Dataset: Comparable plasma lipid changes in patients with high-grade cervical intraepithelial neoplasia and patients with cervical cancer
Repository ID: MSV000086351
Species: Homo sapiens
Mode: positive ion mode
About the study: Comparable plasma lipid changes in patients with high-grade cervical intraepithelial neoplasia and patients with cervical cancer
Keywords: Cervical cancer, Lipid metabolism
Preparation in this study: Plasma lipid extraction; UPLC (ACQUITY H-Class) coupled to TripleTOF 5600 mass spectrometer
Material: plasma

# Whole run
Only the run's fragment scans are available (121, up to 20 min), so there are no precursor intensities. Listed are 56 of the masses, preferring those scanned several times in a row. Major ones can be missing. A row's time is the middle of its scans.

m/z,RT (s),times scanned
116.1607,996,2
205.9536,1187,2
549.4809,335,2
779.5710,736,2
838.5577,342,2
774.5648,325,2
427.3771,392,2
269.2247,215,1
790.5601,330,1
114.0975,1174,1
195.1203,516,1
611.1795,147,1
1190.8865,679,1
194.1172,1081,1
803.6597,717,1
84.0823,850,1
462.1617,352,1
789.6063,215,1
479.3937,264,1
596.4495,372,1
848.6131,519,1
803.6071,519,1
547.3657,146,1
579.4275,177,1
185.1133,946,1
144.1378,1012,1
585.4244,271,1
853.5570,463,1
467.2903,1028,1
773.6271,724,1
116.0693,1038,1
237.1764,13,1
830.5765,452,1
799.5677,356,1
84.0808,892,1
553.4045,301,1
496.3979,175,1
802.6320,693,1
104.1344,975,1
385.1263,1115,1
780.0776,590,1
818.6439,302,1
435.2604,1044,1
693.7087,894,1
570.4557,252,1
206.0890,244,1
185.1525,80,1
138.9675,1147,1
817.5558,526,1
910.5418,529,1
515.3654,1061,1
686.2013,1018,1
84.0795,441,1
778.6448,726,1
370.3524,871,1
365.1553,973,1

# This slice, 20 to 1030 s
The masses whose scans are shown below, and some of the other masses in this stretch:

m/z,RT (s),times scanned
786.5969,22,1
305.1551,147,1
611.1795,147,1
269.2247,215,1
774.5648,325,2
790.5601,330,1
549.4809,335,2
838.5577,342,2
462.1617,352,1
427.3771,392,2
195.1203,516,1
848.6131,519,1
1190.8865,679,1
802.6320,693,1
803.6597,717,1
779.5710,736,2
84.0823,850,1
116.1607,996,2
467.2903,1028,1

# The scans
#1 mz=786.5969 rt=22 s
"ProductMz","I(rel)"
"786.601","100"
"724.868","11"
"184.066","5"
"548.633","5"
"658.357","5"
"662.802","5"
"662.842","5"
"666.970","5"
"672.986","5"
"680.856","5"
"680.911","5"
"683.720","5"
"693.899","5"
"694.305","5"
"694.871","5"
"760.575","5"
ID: Best ion formula, uncertain: C44H85NO8P+.

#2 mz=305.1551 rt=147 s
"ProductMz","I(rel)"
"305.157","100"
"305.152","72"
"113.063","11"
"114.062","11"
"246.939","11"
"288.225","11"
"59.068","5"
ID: Best ion formula, uncertain: C12H26NaO7+. Another ion of the same compound would help confirm this.

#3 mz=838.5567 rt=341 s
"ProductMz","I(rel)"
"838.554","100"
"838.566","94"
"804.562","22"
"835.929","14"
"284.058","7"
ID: Best ion formula, uncertain: C46H81NO10P+. A better scan would help confirm this.

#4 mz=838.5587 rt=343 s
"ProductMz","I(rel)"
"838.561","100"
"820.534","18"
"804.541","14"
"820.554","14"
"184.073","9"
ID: Best ion formula, uncertain: C46H81NO10P+.

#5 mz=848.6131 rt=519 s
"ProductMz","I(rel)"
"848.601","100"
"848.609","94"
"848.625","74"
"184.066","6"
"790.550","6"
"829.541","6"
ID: Best ion formula, uncertain: C49H87NO8P+.

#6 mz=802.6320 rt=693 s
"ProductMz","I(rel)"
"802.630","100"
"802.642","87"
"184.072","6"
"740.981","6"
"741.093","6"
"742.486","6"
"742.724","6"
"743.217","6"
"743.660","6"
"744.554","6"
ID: C45H89NO8P+; most likely C45H88NO8P as [M+H]+. No structure assigned.

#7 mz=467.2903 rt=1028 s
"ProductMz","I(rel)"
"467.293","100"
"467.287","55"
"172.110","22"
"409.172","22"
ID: Best ion formula, uncertain: C28H39N2O4+.

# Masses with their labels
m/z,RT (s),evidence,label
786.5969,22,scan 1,tentatively C44H85NO8P+
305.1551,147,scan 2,tentatively C12H26NaO7+
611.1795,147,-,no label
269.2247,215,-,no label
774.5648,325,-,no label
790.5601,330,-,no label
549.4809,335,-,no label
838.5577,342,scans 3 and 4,tentatively C46H81NO10P+
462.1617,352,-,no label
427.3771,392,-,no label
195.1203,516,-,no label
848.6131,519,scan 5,tentatively C49H87NO8P+
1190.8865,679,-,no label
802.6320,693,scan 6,probably C45H88NO8P [M+H]+
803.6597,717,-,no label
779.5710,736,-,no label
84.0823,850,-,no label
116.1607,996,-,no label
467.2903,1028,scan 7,tentatively C28H39N2O4+